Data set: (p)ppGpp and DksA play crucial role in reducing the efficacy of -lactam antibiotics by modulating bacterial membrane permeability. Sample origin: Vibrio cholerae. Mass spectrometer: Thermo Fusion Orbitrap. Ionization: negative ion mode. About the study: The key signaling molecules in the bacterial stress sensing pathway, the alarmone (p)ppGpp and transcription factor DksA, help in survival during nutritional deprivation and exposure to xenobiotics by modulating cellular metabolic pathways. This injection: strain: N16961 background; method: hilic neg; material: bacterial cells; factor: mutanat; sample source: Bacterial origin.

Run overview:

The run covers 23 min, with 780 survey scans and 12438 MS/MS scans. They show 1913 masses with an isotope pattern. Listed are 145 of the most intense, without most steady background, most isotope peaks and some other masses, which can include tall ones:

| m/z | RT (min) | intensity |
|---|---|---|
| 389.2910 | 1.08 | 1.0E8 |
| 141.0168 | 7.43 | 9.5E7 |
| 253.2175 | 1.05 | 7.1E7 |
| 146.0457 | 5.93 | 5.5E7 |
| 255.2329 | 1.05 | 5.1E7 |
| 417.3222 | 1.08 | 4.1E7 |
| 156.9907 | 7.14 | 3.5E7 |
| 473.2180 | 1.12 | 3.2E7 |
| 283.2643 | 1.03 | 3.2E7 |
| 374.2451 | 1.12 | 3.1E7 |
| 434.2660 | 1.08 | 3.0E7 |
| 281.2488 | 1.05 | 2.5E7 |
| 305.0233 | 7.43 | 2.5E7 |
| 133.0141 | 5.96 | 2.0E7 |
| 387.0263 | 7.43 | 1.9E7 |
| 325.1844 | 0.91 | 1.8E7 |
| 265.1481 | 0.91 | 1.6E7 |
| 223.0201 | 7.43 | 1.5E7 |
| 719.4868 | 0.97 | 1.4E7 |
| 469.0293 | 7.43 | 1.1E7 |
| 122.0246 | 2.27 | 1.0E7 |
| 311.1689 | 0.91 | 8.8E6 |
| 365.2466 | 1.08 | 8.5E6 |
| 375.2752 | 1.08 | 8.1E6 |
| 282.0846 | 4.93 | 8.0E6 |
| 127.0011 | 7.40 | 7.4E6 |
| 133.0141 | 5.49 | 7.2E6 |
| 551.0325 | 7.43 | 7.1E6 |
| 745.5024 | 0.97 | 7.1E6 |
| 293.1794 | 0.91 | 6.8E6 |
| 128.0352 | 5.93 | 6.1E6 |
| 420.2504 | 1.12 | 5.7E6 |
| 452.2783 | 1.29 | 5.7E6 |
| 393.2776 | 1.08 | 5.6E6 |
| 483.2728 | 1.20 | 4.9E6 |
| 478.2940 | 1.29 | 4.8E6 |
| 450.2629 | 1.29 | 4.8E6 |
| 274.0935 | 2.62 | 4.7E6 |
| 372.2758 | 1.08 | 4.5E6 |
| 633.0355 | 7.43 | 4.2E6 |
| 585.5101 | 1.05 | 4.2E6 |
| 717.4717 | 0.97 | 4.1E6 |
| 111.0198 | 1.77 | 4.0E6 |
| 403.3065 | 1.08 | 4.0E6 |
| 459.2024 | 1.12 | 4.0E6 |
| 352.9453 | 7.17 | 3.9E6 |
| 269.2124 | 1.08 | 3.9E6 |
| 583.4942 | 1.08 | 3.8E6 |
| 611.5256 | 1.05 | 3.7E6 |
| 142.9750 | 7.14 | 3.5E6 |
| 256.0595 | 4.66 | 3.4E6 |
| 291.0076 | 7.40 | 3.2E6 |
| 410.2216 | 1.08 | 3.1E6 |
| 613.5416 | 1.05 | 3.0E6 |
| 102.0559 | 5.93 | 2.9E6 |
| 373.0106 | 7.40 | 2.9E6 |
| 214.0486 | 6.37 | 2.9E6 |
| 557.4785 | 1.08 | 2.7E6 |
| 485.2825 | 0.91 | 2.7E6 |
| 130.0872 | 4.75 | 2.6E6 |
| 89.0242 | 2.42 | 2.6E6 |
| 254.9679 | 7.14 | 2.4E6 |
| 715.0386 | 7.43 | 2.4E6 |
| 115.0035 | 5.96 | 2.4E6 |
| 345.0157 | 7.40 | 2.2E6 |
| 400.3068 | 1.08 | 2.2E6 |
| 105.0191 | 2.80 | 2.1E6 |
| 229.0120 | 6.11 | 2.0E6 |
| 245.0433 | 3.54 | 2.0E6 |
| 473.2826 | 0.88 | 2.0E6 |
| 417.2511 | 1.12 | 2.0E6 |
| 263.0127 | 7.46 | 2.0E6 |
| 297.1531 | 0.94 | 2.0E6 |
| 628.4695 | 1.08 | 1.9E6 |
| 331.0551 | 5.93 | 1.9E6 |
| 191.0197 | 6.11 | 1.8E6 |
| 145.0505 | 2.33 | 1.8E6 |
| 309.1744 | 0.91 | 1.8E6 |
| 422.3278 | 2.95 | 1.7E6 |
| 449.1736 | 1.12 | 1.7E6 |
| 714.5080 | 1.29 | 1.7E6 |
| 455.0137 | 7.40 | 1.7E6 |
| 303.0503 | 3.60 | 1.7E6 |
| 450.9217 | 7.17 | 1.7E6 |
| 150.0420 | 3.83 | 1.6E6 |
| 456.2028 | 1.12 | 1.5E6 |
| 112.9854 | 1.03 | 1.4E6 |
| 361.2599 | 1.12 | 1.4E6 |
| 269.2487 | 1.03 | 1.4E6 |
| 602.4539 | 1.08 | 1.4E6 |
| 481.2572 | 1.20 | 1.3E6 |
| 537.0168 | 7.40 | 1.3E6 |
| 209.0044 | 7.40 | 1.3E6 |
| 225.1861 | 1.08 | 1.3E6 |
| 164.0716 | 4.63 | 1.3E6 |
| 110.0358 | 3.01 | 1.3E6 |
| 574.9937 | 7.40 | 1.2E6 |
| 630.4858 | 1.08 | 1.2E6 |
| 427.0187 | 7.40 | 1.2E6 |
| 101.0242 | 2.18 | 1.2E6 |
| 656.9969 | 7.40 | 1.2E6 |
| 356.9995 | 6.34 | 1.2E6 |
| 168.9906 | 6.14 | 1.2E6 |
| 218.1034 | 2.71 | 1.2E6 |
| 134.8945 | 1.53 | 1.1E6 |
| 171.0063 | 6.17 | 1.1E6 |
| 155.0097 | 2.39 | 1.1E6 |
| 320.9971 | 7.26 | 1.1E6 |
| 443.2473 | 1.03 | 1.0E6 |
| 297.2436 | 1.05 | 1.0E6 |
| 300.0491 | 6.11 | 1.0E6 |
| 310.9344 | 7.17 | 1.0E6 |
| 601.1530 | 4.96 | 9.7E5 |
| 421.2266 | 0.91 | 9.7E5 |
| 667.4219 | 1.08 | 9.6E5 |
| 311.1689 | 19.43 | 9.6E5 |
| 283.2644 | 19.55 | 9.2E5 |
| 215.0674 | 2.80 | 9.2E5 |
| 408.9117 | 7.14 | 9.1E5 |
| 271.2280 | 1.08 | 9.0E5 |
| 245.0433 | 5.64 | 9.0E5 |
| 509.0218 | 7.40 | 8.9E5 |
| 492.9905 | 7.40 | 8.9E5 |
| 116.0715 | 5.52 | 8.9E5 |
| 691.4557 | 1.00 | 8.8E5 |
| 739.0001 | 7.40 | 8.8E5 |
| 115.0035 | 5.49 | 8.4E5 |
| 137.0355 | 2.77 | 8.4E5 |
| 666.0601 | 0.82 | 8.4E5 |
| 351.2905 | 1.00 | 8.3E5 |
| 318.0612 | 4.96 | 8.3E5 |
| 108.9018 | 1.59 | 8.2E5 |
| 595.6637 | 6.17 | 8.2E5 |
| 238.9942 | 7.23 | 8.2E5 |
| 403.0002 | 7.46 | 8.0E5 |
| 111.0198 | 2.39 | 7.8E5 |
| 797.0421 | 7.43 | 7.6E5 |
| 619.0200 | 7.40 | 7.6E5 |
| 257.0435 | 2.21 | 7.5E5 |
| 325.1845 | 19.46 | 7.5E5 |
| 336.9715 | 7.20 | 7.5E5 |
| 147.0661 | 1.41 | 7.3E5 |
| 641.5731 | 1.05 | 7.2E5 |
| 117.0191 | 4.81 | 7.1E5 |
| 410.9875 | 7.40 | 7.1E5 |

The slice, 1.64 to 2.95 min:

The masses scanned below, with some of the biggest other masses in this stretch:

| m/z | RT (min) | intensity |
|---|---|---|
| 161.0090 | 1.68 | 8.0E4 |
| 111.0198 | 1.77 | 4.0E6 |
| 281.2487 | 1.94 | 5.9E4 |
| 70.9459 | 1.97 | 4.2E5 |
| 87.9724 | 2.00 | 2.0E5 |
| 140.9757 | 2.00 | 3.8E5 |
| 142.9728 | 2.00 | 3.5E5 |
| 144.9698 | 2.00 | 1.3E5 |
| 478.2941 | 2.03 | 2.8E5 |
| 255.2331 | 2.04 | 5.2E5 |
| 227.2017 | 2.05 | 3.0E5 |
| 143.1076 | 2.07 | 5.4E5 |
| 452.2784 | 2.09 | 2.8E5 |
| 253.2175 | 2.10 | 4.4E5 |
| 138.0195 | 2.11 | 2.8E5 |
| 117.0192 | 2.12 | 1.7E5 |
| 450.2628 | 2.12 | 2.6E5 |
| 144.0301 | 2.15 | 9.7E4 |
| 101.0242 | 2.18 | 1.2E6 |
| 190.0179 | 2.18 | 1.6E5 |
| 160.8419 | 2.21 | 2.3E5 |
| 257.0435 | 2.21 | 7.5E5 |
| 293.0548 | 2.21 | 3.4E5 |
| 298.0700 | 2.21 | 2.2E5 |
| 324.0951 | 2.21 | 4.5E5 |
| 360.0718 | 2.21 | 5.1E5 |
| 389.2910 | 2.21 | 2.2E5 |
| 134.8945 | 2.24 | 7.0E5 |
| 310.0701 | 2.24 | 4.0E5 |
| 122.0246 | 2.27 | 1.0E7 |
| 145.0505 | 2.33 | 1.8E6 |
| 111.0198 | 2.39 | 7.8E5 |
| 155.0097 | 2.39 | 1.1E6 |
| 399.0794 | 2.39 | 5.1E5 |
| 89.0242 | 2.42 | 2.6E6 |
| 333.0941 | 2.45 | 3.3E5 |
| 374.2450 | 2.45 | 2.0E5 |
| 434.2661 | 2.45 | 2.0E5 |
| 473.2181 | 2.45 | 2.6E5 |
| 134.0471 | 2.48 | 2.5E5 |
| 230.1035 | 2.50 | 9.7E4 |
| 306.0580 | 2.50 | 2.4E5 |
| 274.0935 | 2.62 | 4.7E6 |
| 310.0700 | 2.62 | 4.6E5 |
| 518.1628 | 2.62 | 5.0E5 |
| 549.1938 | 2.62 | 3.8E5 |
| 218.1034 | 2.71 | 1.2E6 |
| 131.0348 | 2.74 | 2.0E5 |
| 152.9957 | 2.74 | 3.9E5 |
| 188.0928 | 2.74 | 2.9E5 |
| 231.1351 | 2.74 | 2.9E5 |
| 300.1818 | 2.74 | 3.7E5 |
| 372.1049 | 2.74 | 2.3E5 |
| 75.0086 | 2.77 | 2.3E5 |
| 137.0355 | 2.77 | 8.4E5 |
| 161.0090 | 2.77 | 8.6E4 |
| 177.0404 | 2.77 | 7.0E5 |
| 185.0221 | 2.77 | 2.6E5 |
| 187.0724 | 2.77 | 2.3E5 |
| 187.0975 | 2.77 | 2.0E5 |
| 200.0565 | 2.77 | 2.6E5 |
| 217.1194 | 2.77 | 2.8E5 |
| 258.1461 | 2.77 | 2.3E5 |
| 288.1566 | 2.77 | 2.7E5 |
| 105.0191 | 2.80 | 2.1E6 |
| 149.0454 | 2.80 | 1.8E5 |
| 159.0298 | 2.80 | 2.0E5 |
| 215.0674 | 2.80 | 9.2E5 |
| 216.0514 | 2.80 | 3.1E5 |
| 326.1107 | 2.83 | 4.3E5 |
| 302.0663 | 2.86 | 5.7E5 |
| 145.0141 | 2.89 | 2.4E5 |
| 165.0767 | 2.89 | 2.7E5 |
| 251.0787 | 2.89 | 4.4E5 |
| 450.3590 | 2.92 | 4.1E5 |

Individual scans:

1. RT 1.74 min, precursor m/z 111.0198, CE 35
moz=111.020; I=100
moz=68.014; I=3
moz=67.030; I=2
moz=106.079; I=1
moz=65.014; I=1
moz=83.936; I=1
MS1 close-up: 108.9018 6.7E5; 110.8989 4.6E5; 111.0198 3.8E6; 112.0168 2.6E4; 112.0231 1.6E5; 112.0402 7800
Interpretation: Ion formula C4H3N2O2-; adduct and structure open. Confidence 1.00.
Peak formulas, by exact mass: 65.014: C3HN2- (loss of CH2O2); 67.030: C3H3N2- (loss of CO2); 68.014: C3H2NO- (loss of HNCO); 111.020: precursor

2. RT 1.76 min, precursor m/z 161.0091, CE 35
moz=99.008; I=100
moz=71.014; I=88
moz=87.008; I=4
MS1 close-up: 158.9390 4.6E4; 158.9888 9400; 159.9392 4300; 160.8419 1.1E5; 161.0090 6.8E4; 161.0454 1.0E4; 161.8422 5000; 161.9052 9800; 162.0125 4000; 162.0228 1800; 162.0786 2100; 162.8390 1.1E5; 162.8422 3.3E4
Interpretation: Ion C5H5O6-, likely [M-H]- of C5H6O6; structure open. Confidence 0.96.
Chance of each structure for C5H6O6 [M-H]-: 2-Hydroxy-4-oxopentanedioic acid, O=C(O)C(=O)CC(O)C(=O)O (0.09); 2-(dihydroxymethyl)but-2-enedioic acid, O=C(O)C=C(C(=O)O)C(O)O (0.07); other (0.84)
Peak formulas, by exact mass: 71.014: C3H3O2- (loss of C2H2O4); 87.008: C3H3O3- (loss of C2H2O3); 99.008: C4H3O3- (loss of CH2O3)

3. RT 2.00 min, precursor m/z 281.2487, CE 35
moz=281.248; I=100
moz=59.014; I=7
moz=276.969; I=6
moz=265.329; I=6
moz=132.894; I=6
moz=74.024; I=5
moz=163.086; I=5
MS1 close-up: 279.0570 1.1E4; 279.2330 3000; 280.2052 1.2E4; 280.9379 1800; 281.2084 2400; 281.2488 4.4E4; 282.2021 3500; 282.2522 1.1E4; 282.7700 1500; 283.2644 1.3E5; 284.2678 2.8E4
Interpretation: Best ion formula, uncertain: C18H33O2-. Possibly formed in the source.

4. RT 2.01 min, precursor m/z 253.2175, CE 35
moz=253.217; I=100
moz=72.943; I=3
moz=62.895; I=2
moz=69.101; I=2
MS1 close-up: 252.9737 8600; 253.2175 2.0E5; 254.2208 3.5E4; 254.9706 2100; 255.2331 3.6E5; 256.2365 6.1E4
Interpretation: Best ion formula, uncertain: C16H29O2-. Possibly formed in the source.

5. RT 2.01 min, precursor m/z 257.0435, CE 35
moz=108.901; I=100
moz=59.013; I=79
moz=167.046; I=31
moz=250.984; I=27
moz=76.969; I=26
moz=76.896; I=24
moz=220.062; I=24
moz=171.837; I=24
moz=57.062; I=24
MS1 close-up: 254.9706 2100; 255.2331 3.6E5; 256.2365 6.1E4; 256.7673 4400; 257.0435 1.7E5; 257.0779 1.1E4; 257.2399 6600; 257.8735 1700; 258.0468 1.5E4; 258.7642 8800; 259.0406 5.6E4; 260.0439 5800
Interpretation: Likely inorganic or metal-containing ion. This scan alone may not settle the call. Confidence 0.78.

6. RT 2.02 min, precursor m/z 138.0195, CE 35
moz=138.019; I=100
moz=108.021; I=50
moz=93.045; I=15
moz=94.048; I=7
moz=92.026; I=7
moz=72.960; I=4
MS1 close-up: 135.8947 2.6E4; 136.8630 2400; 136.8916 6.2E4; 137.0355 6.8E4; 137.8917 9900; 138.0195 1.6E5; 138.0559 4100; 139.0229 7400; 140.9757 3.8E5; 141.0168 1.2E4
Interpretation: Ion C6H4NO3-, likely [M-H]- of C6H5NO3; structure open.

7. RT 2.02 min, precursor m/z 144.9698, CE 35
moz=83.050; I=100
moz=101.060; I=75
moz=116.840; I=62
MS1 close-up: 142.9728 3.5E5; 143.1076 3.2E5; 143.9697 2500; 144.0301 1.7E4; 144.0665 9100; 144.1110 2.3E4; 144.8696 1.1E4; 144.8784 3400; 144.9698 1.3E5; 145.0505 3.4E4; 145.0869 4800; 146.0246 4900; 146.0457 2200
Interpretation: Likely inorganic or metal-containing ion. This scan alone may not settle the call. Confidence 0.78.

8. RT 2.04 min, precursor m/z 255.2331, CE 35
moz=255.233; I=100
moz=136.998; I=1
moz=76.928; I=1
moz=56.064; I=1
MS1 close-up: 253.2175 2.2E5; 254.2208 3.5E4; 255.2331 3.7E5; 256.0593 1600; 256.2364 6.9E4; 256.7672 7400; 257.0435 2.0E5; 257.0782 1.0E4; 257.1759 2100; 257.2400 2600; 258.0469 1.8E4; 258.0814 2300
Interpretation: Best ion formula, uncertain: C16H31O2-. Possibly formed in the source.

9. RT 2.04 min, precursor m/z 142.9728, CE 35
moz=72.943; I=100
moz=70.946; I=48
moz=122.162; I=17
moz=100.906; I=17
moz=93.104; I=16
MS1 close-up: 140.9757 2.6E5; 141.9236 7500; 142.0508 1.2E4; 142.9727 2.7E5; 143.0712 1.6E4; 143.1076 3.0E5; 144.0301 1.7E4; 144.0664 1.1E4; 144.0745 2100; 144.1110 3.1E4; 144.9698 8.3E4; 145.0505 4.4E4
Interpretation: Likely inorganic or metal-containing ion. Confidence 0.65. The spectrum may be mixed.

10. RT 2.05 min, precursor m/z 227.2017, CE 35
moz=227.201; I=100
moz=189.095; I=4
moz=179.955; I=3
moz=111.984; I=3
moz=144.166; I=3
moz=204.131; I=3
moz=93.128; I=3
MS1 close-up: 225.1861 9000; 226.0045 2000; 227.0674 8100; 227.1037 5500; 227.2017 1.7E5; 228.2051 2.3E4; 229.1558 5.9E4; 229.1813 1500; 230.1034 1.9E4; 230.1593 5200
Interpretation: Best ion formula, uncertain: C14H27O2-.

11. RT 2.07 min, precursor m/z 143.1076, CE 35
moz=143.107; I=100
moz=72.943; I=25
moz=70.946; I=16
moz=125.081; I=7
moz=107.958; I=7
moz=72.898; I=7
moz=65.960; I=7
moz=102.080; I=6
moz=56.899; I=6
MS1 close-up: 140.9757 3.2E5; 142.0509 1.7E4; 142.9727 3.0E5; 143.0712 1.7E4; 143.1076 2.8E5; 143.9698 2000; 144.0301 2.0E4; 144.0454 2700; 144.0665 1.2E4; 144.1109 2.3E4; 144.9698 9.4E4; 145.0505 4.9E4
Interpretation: Best ion formula, uncertain: C8H15O2-. The spectrum may be mixed.

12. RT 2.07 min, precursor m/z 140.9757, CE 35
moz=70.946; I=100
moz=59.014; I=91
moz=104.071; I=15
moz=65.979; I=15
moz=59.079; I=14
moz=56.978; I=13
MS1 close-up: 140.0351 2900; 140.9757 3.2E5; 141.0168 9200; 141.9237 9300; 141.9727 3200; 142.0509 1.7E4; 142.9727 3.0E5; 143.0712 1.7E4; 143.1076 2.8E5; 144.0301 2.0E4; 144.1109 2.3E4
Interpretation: No annotation.

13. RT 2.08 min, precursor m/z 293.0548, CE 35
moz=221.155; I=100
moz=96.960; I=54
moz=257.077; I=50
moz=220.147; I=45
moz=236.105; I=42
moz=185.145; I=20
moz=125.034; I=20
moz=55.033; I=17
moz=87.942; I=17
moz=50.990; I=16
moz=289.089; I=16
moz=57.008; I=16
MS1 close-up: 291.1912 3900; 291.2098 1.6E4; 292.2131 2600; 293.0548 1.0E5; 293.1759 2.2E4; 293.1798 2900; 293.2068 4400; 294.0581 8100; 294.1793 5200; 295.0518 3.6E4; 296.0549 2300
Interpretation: Ion formula C10H14ClN2O6-; adduct and structure open. This scan alone may not settle the call. Some main peaks are unassigned, so the spectrum may be mixed.

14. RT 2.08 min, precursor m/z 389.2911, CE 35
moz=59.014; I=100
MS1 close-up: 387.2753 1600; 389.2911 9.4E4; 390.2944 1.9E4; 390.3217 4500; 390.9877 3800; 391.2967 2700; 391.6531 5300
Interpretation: Best ion formula, uncertain: C21H41O6-. Confidence 0.81.
Peak formulas, by exact mass: 59.014: C2H3O2-

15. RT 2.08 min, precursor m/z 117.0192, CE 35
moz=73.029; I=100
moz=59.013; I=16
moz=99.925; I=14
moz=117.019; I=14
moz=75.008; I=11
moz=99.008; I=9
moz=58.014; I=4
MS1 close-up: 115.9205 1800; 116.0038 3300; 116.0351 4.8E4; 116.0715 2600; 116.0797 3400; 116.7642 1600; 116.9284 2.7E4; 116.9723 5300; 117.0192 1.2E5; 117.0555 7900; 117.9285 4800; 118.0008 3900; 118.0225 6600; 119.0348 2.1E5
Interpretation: Tentatively Succinic acid, O=C(O)CCC(=O)O (C4H6O4, [M-H]-). Confidence 0.63.
Chance of each structure for C4H6O4 [M-H]-: Succinic acid, O=C(O)CCC(=O)O (0.63); other (0.37)
Peak formulas, by exact mass: 59.013: C2H3O2- (loss of C2H2O2); 73.029: C3H5O2- (loss of CO2); 75.008: C2H3O3- (loss of C2H2O); 99.008: C4H3O3- (loss of H2O); 117.019: precursor

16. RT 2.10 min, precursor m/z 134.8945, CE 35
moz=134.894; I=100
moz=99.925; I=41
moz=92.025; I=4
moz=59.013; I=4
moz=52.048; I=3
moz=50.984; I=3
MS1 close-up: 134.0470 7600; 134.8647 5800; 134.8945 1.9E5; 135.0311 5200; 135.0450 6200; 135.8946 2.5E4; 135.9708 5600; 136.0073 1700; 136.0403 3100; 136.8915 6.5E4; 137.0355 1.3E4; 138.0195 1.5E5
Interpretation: Not annotated.

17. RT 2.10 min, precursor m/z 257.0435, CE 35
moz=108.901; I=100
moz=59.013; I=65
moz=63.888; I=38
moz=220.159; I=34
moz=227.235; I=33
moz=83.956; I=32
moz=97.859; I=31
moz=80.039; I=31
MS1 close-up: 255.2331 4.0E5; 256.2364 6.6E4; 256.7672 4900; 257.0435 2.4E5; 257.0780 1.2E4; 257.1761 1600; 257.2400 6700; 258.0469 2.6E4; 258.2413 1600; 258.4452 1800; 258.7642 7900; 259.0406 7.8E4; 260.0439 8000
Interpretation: Likely inorganic or metal-containing ion. This scan alone may not settle the call. Confidence 0.78.

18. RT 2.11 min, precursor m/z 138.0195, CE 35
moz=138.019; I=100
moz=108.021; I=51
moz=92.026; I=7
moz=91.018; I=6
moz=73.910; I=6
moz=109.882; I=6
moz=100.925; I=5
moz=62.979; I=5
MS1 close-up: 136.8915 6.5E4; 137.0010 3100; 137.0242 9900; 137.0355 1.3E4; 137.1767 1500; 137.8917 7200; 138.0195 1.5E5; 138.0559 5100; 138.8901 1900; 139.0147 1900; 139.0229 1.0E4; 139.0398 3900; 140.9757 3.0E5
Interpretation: Ion C6H4NO3-, likely [M-H]- of C6H5NO3; structure open.

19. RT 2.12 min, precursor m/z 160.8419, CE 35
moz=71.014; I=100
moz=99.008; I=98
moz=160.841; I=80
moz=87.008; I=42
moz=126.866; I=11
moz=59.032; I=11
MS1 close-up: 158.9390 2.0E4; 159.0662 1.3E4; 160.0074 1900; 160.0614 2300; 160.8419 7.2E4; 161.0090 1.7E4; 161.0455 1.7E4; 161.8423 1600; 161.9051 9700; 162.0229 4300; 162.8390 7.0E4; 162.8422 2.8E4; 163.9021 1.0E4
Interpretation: Unassigned.

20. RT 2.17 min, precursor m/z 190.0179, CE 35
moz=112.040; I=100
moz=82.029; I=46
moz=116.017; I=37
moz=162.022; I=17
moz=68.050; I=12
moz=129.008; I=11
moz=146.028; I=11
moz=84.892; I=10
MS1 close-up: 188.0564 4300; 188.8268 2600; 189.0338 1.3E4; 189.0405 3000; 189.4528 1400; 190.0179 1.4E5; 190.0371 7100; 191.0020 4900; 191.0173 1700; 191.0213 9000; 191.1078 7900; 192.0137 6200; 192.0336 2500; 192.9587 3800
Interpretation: Ion C6H8NO4S-, likely [M-H]- of C6H9NO4S; structure open. Confidence 0.98. Likely class: Carboxylic acids and derivatives.
Chance of each structure for C6H9NO4S [M-H]-: O=C(O)C(CS)NC(=O)C1CO1 (in silico) (0.09); 2-methyl-1,3-thiazolidine-2,4-dicarboxylic acid, CC1(C(=O)O)NC(C(=O)O)CS1 (0.05); 2-(2-hydroxyacetyl)-1,3-thiazolidine-4-carboxylic acid, O=C(O)C1CSC(C(=O)CO)N1 (0.03); O=C(O)C1CSC(CO)C(=O)N1 (in silico) (0.03); other (0.80)
Peak formulas, by exact mass: 68.050: C4H6N-; 82.029: C4H4NO-; 112.040: C5H6NO2- (loss of CH2O2S); 116.017: C4H6NOS- (loss of C2H2O3); 146.028: C5H8NO2S- (loss of CO2); 162.022: C5H8NO3S- (loss of CO)

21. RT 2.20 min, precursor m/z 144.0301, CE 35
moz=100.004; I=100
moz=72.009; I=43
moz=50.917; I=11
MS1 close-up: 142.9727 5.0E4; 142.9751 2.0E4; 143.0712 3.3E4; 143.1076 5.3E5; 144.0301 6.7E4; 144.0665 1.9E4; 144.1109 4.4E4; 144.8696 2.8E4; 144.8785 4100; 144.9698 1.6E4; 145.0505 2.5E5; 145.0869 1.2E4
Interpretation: Ion formula C5H6NO4-; adduct and structure open. Confidence 0.98.
Peak formulas, by exact mass: 72.009: C2H2NO2- (loss of C3H4O2); 100.004: C3H2NO3- (loss of C2H4O)

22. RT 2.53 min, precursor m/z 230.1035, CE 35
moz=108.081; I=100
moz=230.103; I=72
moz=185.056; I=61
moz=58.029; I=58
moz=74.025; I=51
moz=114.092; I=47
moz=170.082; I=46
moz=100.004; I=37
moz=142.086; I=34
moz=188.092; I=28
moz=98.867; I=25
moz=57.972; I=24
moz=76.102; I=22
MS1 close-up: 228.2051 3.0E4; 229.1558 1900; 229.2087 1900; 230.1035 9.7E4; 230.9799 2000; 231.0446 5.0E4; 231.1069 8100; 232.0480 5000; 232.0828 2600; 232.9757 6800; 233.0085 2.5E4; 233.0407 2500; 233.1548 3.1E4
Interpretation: Ion formula C10H16NO5-; adduct and structure open. Confidence 0.99. Likely class: Carboxylic acids and derivatives.
Peak formulas, by exact mass: 58.029: C2H4NO-; 74.025: C2H4NO2-; 100.004: C3H2NO3-; 108.081: C7H10N-; 114.092: C6H12NO-; 142.086: C7H12NO2- (loss of C3H4O3); 170.082: C8H12NO3- (loss of C2H4O2); 188.092: C8H14NO4- (loss of C2H2O); 230.103: precursor

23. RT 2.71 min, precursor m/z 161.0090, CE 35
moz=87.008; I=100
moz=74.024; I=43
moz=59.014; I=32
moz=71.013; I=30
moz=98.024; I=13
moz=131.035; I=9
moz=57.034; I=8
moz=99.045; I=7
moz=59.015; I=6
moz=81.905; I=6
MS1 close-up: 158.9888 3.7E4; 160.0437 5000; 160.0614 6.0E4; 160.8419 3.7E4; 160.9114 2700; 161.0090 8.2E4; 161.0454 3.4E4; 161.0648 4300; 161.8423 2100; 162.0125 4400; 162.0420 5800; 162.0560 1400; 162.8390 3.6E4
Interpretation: Ion formula C5H5O6-; adduct and structure open. Confidence 1.00.
Peak formulas, by exact mass: 59.014: C2H3O2-; 71.013: C3H3O2- (loss of C2H2O4); 87.008: C3H3O3- (loss of C2H2O3)

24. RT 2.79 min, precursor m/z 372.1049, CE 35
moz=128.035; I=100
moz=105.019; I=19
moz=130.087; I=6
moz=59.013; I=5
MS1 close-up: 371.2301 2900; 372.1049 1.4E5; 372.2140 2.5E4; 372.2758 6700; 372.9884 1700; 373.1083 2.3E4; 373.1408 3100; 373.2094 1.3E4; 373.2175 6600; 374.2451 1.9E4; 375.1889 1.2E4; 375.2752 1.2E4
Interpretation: Formula C14H19N3O9 ([M-H]-), rings plus double bonds: 7. No structure assigned.
Peak formulas, by exact mass: 59.013: C2H3O2-; 105.019: C3H5O4-; 128.035: C5H6NO3-; 130.087: C6H12NO2-

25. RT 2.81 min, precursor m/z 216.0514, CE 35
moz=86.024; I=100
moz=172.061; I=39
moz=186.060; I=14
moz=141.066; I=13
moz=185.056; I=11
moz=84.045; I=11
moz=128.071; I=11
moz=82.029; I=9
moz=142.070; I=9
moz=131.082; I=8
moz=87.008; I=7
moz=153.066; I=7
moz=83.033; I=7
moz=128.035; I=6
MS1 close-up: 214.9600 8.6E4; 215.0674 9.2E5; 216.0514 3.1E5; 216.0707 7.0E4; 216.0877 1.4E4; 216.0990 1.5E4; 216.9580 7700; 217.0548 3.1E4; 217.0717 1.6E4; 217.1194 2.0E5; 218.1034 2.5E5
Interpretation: Ion C8H10NO6-, likely [M-H]- of C8H11NO6; structure open. Confidence 0.95. Likely class: Carboxylic acids and derivatives.
Chance of each structure for C8H11NO6 [M-H]-: 2-(2-oxopropanoylamino)pentanedioic acid, CC(=O)C(=O)NC(CCC(=O)O)C(=O)O (0.34); O=C(O)CCCNC(=O)C(=O)CC(=O)O (in silico) (0.13); other (0.53)
Peak formulas, by exact mass: 82.029: C4H4NO-; 84.045: C4H6NO-; 86.024: C3H4NO2-; 87.008: C3H3O3-; 128.035: C5H6NO3- (loss of C3H4O3); 128.071: C6H10NO2- (loss of C2O4); 172.061: C7H10NO4- (loss of CO2)

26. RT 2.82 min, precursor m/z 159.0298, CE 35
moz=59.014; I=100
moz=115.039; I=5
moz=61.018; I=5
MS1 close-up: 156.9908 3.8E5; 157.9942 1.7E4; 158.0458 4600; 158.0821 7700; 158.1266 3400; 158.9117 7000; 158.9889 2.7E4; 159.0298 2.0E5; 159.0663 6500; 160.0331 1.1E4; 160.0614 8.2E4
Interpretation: Ion formula C6H7O5-; adduct and structure open. Confidence 1.00.
Peak formulas, by exact mass: 59.014: C2H3O2-; 115.039: C5H7O3- (loss of CO2)

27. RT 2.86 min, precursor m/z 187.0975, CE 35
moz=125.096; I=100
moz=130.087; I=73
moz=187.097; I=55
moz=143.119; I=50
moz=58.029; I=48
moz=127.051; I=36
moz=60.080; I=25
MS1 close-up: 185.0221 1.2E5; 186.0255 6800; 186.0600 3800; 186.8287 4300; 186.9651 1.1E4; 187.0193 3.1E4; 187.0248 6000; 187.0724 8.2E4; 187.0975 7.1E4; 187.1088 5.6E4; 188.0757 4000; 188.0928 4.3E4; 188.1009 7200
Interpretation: Ion formula C9H15O4-; adduct and structure open. Some main peaks are unassigned, so the spectrum may be mixed. The spectrum may be mixed.

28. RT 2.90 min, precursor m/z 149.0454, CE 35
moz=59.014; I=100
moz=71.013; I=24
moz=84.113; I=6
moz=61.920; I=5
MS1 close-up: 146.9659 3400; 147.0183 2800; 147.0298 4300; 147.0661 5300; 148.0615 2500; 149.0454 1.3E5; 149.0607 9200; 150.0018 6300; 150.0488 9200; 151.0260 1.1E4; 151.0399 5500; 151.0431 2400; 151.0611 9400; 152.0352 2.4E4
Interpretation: Ion C5H9O5-, likely [M-H]- of C5H10O5; structure open. Confidence 0.94.
Peak formulas, by exact mass: 59.014: C2H3O2- (loss of C3H6O3); 71.013: C3H3O2- (loss of C2H6O3)

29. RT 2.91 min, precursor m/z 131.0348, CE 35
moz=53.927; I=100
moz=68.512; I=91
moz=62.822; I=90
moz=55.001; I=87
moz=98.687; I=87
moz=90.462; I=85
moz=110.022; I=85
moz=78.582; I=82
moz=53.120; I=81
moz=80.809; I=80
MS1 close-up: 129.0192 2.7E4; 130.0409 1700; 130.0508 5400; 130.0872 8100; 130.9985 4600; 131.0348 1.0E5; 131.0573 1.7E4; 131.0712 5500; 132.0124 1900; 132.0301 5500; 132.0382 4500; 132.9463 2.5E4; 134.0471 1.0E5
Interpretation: Best ion formula, uncertain: C5H7O4-. Some main peaks are unassigned, so the spectrum may be mixed.

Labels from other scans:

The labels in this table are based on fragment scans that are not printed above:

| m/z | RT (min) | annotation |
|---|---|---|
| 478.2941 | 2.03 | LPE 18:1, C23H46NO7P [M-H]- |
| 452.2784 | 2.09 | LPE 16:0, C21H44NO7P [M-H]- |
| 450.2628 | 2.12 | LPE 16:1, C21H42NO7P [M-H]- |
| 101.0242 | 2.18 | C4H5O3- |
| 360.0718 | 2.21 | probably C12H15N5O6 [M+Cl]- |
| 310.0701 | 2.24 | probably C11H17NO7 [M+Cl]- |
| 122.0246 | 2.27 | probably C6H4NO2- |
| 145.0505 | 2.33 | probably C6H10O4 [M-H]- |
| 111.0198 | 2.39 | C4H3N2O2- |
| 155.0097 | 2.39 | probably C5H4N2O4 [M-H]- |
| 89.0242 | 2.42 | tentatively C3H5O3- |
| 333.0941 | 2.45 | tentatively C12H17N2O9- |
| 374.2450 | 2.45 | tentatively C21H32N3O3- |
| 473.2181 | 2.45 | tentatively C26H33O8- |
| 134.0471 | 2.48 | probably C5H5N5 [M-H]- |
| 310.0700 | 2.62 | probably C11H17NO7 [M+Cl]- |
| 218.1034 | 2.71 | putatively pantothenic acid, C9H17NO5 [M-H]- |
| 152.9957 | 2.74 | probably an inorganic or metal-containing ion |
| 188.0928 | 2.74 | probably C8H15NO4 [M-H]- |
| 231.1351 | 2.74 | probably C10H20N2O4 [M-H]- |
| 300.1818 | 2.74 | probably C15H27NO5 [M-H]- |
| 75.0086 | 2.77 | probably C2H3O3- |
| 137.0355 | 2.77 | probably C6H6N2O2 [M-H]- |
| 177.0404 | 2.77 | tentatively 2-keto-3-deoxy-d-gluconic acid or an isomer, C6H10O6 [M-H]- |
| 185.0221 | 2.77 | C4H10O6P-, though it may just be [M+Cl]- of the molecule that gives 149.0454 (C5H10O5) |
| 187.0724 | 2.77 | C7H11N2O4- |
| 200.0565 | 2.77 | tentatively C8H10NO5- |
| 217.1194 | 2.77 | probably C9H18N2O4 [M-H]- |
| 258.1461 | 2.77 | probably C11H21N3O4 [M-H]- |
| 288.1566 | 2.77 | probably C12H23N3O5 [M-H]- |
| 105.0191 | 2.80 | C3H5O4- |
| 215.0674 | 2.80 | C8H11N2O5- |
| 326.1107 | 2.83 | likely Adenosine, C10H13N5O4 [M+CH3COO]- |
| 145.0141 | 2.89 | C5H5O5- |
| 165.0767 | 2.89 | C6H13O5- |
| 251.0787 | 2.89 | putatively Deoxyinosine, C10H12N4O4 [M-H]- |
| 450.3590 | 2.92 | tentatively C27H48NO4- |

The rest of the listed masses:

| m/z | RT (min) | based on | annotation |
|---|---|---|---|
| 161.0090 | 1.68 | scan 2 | probably C5H6O6 [M-H]- |
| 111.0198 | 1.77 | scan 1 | C4H3N2O2- |
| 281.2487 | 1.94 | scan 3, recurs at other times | tentatively C18H33O2- (perhaps background, or a peak's tail) |
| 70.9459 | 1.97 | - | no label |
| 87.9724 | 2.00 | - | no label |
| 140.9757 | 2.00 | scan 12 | no label |
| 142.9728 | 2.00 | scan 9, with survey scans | probably an isotope peak of 140.9757 |
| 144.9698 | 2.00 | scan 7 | probably an inorganic or metal-containing ion |
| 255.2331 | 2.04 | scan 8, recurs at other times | tentatively C16H31O2- (perhaps background, or a peak's tail) |
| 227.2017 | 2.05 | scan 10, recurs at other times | tentatively C14H27O2- (perhaps background, or a peak's tail) |
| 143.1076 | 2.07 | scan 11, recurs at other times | tentatively C8H15O2- (the spectrum may be mixed) (perhaps background, or a peak's tail) |
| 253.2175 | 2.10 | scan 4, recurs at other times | tentatively C16H29O2- (perhaps background, or a peak's tail) |
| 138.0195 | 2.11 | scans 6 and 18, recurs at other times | probably C6H5NO3 [M-H]- (perhaps background, or a peak's tail) |
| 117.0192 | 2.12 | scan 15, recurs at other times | tentatively Succinic acid, C4H6O4 [M-H]- (perhaps background, or a peak's tail) |
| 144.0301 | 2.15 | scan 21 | C5H6NO4- |
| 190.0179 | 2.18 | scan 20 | probably C6H9NO4S [M-H]- |
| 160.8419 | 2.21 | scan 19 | no label |
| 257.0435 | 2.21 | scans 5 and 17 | probably an inorganic or metal-containing ion |
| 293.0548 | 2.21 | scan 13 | probably C10H14ClN2O6- (the spectrum may be mixed) |
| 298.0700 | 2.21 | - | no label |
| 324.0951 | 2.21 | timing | probably [M-H]- of the molecule that gives 360.0718 (C12H15N5O6) |
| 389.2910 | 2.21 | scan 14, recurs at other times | tentatively C21H41O6- (perhaps background, or a peak's tail) |
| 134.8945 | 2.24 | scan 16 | no label |
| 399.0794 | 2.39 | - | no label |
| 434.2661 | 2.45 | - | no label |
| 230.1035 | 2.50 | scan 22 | C10H16NO5- |
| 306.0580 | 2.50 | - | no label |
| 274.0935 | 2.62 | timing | probably [M-H]- of the molecule that gives 310.0700 (C11H17NO7) |
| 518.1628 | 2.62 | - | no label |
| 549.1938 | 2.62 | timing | probably [2M-H]- of the molecule that gives 310.0700 (C11H17NO7) |
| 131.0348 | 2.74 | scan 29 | tentatively C5H7O4- (the spectrum may be mixed) |
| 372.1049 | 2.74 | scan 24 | probably C14H19N3O9 [M-H]- |
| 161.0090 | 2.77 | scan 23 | C5H5O6- |
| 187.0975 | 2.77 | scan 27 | probably C9H15O4- (the spectrum may be mixed) |
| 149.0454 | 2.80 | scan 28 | probably C5H10O5 [M-H]- |
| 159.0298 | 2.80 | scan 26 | C6H7O5- |
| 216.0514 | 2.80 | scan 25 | probably C8H11NO6 [M-H]- |
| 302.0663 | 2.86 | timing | probably [M+Cl]- of the molecule that gives 326.1107 (likely Adenosine) |

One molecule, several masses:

- At 2.21 min, 2 masses probably come from one molecule, C12H15N5O6: 360.0718 [M+Cl]- and 324.0951 [M-H]-.
- At 2.62 min, 3 masses probably come from one molecule, C11H17NO7: 310.0700 [M+Cl]-, 274.0935 [M-H]- and 549.1938 [2M-H]-.
- At 2.83 min, 2 masses probably come from one molecule, likely Adenosine (C10H13N5O4): 326.1107 [M+CH3COO]- and 302.0663 [M+Cl]-.